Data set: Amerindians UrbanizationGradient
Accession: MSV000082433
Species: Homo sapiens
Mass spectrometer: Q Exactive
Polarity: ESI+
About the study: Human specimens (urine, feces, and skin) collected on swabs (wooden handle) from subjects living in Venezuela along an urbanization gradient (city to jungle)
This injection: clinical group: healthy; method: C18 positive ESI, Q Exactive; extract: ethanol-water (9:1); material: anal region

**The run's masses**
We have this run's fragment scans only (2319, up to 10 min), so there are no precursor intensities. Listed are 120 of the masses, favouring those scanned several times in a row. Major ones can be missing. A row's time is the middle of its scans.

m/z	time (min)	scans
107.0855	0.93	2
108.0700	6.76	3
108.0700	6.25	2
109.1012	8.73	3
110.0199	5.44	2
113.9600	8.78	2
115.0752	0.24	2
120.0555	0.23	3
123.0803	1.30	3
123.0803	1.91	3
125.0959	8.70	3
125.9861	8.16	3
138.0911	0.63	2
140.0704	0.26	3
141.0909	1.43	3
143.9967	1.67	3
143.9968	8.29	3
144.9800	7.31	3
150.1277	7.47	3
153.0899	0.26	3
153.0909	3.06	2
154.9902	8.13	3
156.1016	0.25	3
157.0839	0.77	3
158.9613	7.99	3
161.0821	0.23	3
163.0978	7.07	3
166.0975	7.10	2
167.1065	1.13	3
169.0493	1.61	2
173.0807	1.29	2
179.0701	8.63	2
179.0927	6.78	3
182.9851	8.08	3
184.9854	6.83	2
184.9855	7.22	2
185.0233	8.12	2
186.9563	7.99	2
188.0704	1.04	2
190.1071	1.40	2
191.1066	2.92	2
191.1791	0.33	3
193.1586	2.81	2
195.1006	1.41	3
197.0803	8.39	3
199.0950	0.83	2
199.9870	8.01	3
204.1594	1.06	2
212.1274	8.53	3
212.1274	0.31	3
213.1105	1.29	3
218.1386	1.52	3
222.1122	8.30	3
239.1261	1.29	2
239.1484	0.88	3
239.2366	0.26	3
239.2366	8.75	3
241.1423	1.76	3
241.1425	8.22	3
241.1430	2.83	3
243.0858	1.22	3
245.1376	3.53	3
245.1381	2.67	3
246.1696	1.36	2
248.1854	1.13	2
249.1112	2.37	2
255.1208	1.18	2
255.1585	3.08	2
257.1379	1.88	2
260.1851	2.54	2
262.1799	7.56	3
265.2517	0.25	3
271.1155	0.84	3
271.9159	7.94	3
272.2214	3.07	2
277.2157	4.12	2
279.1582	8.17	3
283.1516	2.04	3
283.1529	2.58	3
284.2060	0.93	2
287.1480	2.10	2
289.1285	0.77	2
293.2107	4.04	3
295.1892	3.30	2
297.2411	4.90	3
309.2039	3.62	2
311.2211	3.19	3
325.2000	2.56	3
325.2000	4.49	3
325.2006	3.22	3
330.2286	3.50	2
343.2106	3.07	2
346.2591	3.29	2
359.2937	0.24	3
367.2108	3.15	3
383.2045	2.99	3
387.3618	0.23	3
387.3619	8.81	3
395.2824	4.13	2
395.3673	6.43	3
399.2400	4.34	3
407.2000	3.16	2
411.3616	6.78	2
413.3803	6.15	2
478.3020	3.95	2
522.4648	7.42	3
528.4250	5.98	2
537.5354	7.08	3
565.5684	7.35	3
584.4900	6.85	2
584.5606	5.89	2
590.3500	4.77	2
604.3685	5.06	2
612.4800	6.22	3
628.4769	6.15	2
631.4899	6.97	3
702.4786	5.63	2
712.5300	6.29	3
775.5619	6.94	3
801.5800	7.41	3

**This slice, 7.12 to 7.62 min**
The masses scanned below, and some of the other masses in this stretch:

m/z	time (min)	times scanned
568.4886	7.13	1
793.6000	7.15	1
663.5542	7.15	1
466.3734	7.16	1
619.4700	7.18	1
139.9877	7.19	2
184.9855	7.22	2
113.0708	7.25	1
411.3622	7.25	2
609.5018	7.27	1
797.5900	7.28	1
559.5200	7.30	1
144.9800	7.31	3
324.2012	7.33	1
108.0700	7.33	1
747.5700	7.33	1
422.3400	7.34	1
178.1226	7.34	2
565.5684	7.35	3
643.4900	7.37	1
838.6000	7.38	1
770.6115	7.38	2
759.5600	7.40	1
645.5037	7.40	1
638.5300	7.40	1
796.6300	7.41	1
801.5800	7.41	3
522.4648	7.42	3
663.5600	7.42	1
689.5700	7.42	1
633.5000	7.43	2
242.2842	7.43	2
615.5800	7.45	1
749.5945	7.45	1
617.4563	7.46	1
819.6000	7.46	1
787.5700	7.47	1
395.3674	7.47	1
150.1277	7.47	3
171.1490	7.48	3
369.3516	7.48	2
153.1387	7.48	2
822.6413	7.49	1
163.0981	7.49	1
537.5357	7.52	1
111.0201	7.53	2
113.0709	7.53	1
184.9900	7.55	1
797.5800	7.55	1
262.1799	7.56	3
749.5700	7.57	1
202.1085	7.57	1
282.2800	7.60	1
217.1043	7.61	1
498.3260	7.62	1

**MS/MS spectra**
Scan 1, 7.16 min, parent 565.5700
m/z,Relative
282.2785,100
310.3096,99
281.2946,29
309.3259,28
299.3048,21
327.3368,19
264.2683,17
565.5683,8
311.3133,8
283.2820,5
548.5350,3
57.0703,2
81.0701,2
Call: [M+H]+ of C36H72N2O2; probably N-[2-(hexadecanoylamino)ethyl]octadecanamide, CCCCCCCCCCCCCCCCCC(=O)NCCNC(=O)CCCCCCCCCCCCCCC or a near isomer.
Assigned peaks:
565.5683 precursor
327.3368 C20H43N2O+
310.3096 C20H40NO+
309.3259 C20H41N2+
299.3048 C18H39N2O+
282.2785 C18H36NO+
281.2946 C18H37N2+
264.2683 C18H34N+

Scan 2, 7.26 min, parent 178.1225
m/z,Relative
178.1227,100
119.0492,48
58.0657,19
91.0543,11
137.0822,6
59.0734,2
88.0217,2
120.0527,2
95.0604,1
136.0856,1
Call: The ion is C11H16NO+. Likely class: Benzene and substituted derivatives.
Ranked candidates for C11H16NO [M]+:
0.18 (3-formylphenyl)methyl-trimethylazanium, C[N+](C)(C)Cc1cccc(C=O)c1
0.18 (2-formylphenyl)methyl-trimethylazanium, C[N+](C)(C)Cc1ccccc1C=O
0.16 trimethyl(phenacyl)azanium, C[N+](C)(C)CC(=O)c1ccccc1
0.04 (4-formylphenyl)methyl-trimethylazanium, C[N+](C)(C)Cc1ccc(C=O)cc1
0.44 something else
Assigned peaks:
178.1227 precursor
119.0492 C8H7O+ (C3H9N lost)
91.0543 C7H7+ (C4H9NO lost)
58.0657 C3H8N+

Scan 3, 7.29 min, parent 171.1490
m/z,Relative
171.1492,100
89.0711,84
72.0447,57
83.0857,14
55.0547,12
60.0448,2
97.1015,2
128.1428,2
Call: Ion C9H19N2O+, likely [M+H]+ of C9H18N2O; structure open.
Ranked candidates for C9H18N2O [M+H]+:
0.28 3-Cyclohexyl-1,1-dimethylurea, CN(C)C(=O)NC1CCCCC1
0.72 something else
Assigned peaks:
171.1492 precursor
89.0711 C3H9N2O+ (C6H10 lost)
83.0857 C6H11+ (C3H8N2O lost)
72.0447 C3H6NO+ (C6H13N lost)
55.0547 C4H7+

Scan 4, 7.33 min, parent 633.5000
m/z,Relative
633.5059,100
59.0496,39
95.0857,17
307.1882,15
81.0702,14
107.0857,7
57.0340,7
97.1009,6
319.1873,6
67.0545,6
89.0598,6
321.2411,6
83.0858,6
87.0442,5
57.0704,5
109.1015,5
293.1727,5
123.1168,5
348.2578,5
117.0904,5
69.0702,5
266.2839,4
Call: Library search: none. No confident formula. Small ions: 123.1168 C9H15+, 109.1015 C8H13+, 107.0857 C8H11+, 97.1009 C7H13+, 95.0857 C7H11+, 89.0598 C4H9O2+, 87.0442 C4H7O2+, 83.0858 C6H11+, 81.0702 C6H9+, 69.0702 C5H9+, 67.0545 C5H7+, 59.0496 C3H7O+, 57.0704 C4H9+, 57.0340 C3H5O+.

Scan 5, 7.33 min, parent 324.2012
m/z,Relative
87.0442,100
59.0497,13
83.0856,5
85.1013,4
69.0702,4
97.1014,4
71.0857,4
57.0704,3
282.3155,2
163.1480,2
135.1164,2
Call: Ion C14H30NO7+, likely [M+NH4]+ of C14H26O7; structure open.
Assigned peaks:
97.1014 C7H13+
87.0442 C4H7O2+
85.1013 C6H13+
83.0856 C6H11+
71.0857 C5H11+
69.0702 C5H9+
59.0497 C3H7O+

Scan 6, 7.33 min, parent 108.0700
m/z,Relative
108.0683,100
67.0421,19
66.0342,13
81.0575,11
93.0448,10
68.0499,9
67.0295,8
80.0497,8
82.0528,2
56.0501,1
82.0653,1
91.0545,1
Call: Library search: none. No confident formula. Small ions: 93.0448 C5H5N2+, 80.0497 C5H6N+, 68.0499 C4H6N+, 67.0295 C3H3N2+, 66.0342 C4H4N+.

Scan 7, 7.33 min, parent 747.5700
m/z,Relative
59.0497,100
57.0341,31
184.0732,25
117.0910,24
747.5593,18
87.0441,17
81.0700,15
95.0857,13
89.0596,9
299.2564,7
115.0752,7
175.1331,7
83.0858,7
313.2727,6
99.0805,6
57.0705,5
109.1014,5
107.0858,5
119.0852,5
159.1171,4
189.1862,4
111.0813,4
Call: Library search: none. Formula candidates: C52H75O3+ 0.24. Small ions: 109.1014 C8H13+, 95.0857 C7H11+, 89.0596 C4H9O2+, 87.0441 C4H7O2+, 83.0858 C6H11+, 81.0700 C6H9+, 59.0497 C3H7O+, 57.0705 C4H9+, 57.0341 C3H5O+.

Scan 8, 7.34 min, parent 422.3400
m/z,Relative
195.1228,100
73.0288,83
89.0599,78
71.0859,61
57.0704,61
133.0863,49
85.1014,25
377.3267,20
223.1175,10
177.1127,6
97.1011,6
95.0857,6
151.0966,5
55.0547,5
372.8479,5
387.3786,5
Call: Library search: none. No confident formula. Small ions: 97.1011 C7H13+, 95.0857 C7H11+, 89.0599 C4H9O2+, 85.1014 C6H13+, 73.0288 C3H5O2+, 71.0859 C5H11+, 57.0704 C4H9+, 55.0547 C4H7+.

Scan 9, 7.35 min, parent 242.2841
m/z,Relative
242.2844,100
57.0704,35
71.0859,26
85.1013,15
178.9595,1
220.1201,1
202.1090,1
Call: The ion is C16H36N+. Likely class: Organonitrogen compounds.
Assigned peaks:
242.2844 precursor
85.1013 C6H13+
71.0859 C5H11+
57.0704 C4H9+

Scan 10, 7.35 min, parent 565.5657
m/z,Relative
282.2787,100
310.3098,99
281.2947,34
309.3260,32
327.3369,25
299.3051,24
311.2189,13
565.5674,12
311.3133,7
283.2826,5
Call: [M+H]+ of C36H72N2O2; probably N-[2-(hexadecanoylamino)ethyl]octadecanamide, CCCCCCCCCCCCCCCCCC(=O)NCCNC(=O)CCCCCCCCCCCCCCC or a near isomer. Likely class: Fatty Acyls.
Assigned peaks:
565.5674 precursor
327.3369 C20H43N2O+
310.3098 C20H40NO+
309.3260 C20H41N2+
299.3051 C18H39N2O+
282.2787 C18H36NO+
281.2947 C18H37N2+

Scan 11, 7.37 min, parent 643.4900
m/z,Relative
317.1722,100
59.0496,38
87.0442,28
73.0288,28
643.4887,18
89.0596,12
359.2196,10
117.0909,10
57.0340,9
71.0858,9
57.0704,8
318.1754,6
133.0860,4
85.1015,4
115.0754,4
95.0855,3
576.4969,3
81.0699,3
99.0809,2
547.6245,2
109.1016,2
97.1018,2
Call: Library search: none. Formula candidates: C35H67N2O8+ 0.11. Small ions: 89.0596 C4H9O2+, 87.0442 C4H7O2+, 73.0288 C3H5O2+, 71.0858 C5H11+, 59.0496 C3H7O+, 57.0704 C4H9+, 57.0340 C3H5O+.

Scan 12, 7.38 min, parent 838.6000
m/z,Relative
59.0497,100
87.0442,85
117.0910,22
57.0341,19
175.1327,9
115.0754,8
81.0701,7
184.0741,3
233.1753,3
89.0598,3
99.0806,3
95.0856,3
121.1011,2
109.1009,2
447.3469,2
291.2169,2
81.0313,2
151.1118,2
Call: Tentative composition C45H85NNaO11+. This ion alone may not settle the call.
Assigned peaks:
175.1327 C9H19O3+
117.0910 C6H13O2+
115.0754 C6H11O2+
87.0442 C4H7O2+
81.0701 C6H9+
59.0497 C3H7O+
57.0341 C3H5O+

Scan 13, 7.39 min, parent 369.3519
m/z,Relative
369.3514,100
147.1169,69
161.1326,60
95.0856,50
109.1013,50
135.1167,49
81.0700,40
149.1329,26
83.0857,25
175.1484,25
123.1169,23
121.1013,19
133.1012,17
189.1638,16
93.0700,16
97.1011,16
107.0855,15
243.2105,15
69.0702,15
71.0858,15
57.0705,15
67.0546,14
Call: The ion is C27H45+. Likely class: Steroids and steroid derivatives.
Assigned peaks:
369.3514 precursor
243.2105 C18H27+
189.1638 C14H21+
175.1484 C13H19+
161.1326 C12H17+
149.1329 C11H17+
147.1169 C11H15+
135.1167 C10H15+
123.1169 C9H15+
109.1013 C8H13+
107.0855 C8H11+
97.1011 C7H13+
95.0856 C7H11+
93.0700 C7H9+
83.0857 C6H11+
81.0700 C6H9+
71.0858 C5H11+
69.0702 C5H9+
67.0546 C5H7+
57.0705 C4H9+

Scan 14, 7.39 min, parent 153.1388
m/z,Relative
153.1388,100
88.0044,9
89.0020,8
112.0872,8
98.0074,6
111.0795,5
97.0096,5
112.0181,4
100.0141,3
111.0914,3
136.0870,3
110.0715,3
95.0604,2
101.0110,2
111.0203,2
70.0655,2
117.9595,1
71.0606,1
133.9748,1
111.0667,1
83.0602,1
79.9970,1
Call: The ion is C9H17N2+. This scan alone may not settle the call.

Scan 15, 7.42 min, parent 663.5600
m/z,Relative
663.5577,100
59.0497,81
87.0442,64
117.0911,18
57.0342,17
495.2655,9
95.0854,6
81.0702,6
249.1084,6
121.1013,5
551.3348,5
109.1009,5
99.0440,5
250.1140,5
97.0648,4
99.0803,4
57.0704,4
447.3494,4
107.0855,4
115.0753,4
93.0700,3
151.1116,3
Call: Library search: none. No confident formula. Small ions: 109.1009 C8H13+, 95.0854 C7H11+, 87.0442 C4H7O2+, 81.0702 C6H9+, 59.0497 C3H7O+, 57.0342 C3H5O+.

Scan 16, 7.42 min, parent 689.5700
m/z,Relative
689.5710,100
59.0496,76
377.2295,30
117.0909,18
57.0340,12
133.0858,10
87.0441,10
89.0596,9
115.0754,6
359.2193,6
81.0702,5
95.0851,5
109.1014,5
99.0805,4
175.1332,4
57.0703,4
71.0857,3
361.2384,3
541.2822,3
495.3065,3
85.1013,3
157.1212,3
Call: Tentative composition C41H78NaO6+.
Assigned peaks:
689.5710 precursor
377.2295 C20H34NaO5+
175.1332 C9H19O3+
117.0909 C6H13O2+
115.0754 C6H11O2+
109.1014 C8H13+
99.0805 C6H11O+
95.0851 C7H11+
87.0441 C4H7O2+
81.0702 C6H9+
71.0857 C5H11+
59.0496 C3H7O+
57.0703 C4H9+
57.0340 C3H5O+

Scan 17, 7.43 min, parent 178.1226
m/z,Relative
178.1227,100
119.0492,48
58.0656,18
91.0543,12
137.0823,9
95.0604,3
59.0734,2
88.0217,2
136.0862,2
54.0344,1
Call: The ion is C11H16NO+.
Ranked candidates for C11H16NO [M]+:
0.45 trimethyl(phenacyl)azanium, C[N+](C)(C)CC(=O)c1ccccc1
0.07 (4-formylphenyl)methyl-trimethylazanium, C[N+](C)(C)Cc1ccc(C=O)cc1
0.04 trimethyl-(2-oxo-1-phenylethyl)azanium, C[N+](C)(C)C(C=O)c1ccccc1
0.44 something else
Assigned peaks:
178.1227 precursor
119.0492 C8H7O+ (C3H9N lost)
91.0543 C7H7+ (C4H9NO lost)
58.0656 C3H8N+

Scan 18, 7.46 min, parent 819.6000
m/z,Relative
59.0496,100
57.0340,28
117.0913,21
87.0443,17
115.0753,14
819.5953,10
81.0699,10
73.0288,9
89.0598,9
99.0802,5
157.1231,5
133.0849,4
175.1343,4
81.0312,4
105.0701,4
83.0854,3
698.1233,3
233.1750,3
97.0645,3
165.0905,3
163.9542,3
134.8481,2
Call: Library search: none. No confident formula. Small ions: 117.0913 C6H13O2+, 89.0598 C4H9O2+, 87.0443 C4H7O2+, 81.0699 C6H9+, 73.0288 C3H5O2+, 59.0496 C3H7O+, 57.0340 C3H5O+.

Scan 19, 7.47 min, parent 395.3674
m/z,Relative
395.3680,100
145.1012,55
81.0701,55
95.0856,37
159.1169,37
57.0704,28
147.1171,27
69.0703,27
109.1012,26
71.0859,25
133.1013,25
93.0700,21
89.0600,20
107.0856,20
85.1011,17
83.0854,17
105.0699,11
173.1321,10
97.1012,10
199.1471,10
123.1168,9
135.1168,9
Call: Ion C29H47+, likely [M+H-2H2O]+ of C29H50O2; structure open.
Assigned peaks:
395.3680 precursor
199.1471 C15H19+
173.1321 C13H17+
159.1169 C12H15+
147.1171 C11H15+
145.1012 C11H13+
135.1168 C10H15+
123.1168 C9H15+
109.1012 C8H13+
107.0856 C8H11+
105.0699 C8H9+
97.1012 C7H13+
95.0856 C7H11+
93.0700 C7H9+
85.1011 C6H13+
83.0854 C6H11+
81.0701 C6H9+
71.0859 C5H11+
69.0703 C5H9+
57.0704 C4H9+

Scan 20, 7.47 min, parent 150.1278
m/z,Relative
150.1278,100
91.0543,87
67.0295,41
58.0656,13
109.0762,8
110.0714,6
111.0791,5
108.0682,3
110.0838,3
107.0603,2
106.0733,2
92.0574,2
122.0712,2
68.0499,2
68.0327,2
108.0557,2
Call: The ion is C10H16N+.
Assigned peaks:
150.1278 precursor
91.0543 C7H7+ (C3H9N lost)
58.0656 C3H8N+ (C7H8 lost)

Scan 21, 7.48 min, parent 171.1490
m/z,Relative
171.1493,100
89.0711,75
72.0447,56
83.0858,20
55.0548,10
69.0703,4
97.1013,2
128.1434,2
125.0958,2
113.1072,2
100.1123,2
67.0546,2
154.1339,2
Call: Ion C9H19N2O+, likely [M+H]+ of C9H18N2O; structure open.
Ranked candidates for C9H18N2O [M+H]+:
0.28 3-Cyclohexyl-1,1-dimethylurea, CN(C)C(=O)NC1CCCCC1
0.72 something else
Assigned peaks:
171.1493 precursor
89.0711 C3H9N2O+ (C6H10 lost)
83.0858 C6H11+ (C3H8N2O lost)
72.0447 C3H6NO+ (C6H13N lost)
69.0703 C5H9+
55.0548 C4H7+

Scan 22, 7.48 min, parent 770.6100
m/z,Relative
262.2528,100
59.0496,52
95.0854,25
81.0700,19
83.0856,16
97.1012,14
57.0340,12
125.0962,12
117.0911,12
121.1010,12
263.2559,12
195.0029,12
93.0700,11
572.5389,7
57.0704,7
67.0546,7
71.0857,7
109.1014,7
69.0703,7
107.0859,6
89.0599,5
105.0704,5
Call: Ion C44H84NO9+, likely [M+H]+ of C44H83NO9; structure open.
Assigned peaks:
572.5389 C38H70NO2+
262.2528 C18H32N+
117.0911 C6H13O2+
109.1014 C8H13+
107.0859 C8H11+
105.0704 C8H9+
97.1012 C7H13+
95.0854 C7H11+
93.0700 C7H9+
83.0856 C6H11+
81.0700 C6H9+
71.0857 C5H11+
69.0703 C5H9+
67.0546 C5H7+
59.0496 C3H7O+
57.0704 C4H9+
57.0340 C3H5O+

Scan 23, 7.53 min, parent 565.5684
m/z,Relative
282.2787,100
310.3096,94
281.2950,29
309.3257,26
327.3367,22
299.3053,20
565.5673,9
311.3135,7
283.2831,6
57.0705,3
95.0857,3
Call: [M+H]+ of C36H72N2O2; probably N-[2-(hexadecanoylamino)ethyl]octadecanamide, CCCCCCCCCCCCCCCCCC(=O)NCCNC(=O)CCCCCCCCCCCCCCC or a near isomer. Likely class: Fatty Acyls.
Assigned peaks:
565.5673 precursor
327.3367 C20H43N2O+
310.3096 C20H40NO+
309.3257 C20H41N2+
299.3053 C18H39N2O+
282.2787 C18H36NO+
281.2950 C18H37N2+

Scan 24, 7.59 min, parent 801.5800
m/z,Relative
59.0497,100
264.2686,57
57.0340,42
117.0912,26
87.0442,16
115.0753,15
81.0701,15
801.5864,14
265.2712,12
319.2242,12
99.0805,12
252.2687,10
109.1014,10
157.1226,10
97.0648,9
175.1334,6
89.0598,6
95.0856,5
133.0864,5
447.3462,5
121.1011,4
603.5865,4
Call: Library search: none. No confident formula. Small ions: 157.1226 C9H17O2+, 109.1014 C8H13+, 95.0856 C7H11+, 89.0598 C4H9O2+, 87.0442 C4H7O2+, 81.0701 C6H9+, 59.0497 C3H7O+, 57.0340 C3H5O+.

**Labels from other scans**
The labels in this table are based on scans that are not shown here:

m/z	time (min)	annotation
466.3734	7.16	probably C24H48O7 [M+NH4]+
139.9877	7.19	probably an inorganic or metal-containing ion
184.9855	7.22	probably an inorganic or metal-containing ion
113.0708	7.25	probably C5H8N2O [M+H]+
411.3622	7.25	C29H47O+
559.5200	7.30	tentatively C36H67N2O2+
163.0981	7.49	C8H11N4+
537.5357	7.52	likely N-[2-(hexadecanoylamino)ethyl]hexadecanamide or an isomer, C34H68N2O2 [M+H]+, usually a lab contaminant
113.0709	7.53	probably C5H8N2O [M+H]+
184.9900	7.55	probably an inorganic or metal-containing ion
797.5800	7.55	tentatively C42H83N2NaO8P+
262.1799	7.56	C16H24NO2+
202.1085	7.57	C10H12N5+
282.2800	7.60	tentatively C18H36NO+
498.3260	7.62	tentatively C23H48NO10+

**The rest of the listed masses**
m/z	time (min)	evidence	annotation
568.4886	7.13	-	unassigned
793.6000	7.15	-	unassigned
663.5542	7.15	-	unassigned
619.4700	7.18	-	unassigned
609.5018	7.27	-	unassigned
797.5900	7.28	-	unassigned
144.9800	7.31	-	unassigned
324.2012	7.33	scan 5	probably C14H26O7 [M+NH4]+
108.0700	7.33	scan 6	unassigned
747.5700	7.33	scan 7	unassigned
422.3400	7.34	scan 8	unassigned
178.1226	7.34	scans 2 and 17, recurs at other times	C11H16NO+ (perhaps background, or a peak's tail)
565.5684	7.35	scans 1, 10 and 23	likely N-[2-(hexadecanoylamino)ethyl]octadecanamide or an isomer, C36H72N2O2 [M+H]+, usually a lab contaminant
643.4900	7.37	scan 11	unassigned
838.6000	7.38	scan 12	tentatively C45H85NNaO11+
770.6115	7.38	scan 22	probably C44H83NO9 [M+H]+
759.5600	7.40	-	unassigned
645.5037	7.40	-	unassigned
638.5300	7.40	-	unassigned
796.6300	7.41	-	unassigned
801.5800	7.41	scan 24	unassigned
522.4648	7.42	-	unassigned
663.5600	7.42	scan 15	unassigned
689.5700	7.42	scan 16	tentatively C41H78NaO6+
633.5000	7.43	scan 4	unassigned
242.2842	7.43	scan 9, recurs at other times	C16H36N+ (perhaps background, or a peak's tail)
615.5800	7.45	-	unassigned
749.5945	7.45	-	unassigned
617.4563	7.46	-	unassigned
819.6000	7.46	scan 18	unassigned
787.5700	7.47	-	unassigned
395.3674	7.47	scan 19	probably C29H50O2 [M+H-2H2O]+
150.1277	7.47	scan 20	C10H16N+
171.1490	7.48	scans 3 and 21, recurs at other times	probably C9H18N2O [M+H]+ (perhaps background, or a peak's tail)
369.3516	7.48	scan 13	C27H45+
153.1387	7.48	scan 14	probably C9H17N2+
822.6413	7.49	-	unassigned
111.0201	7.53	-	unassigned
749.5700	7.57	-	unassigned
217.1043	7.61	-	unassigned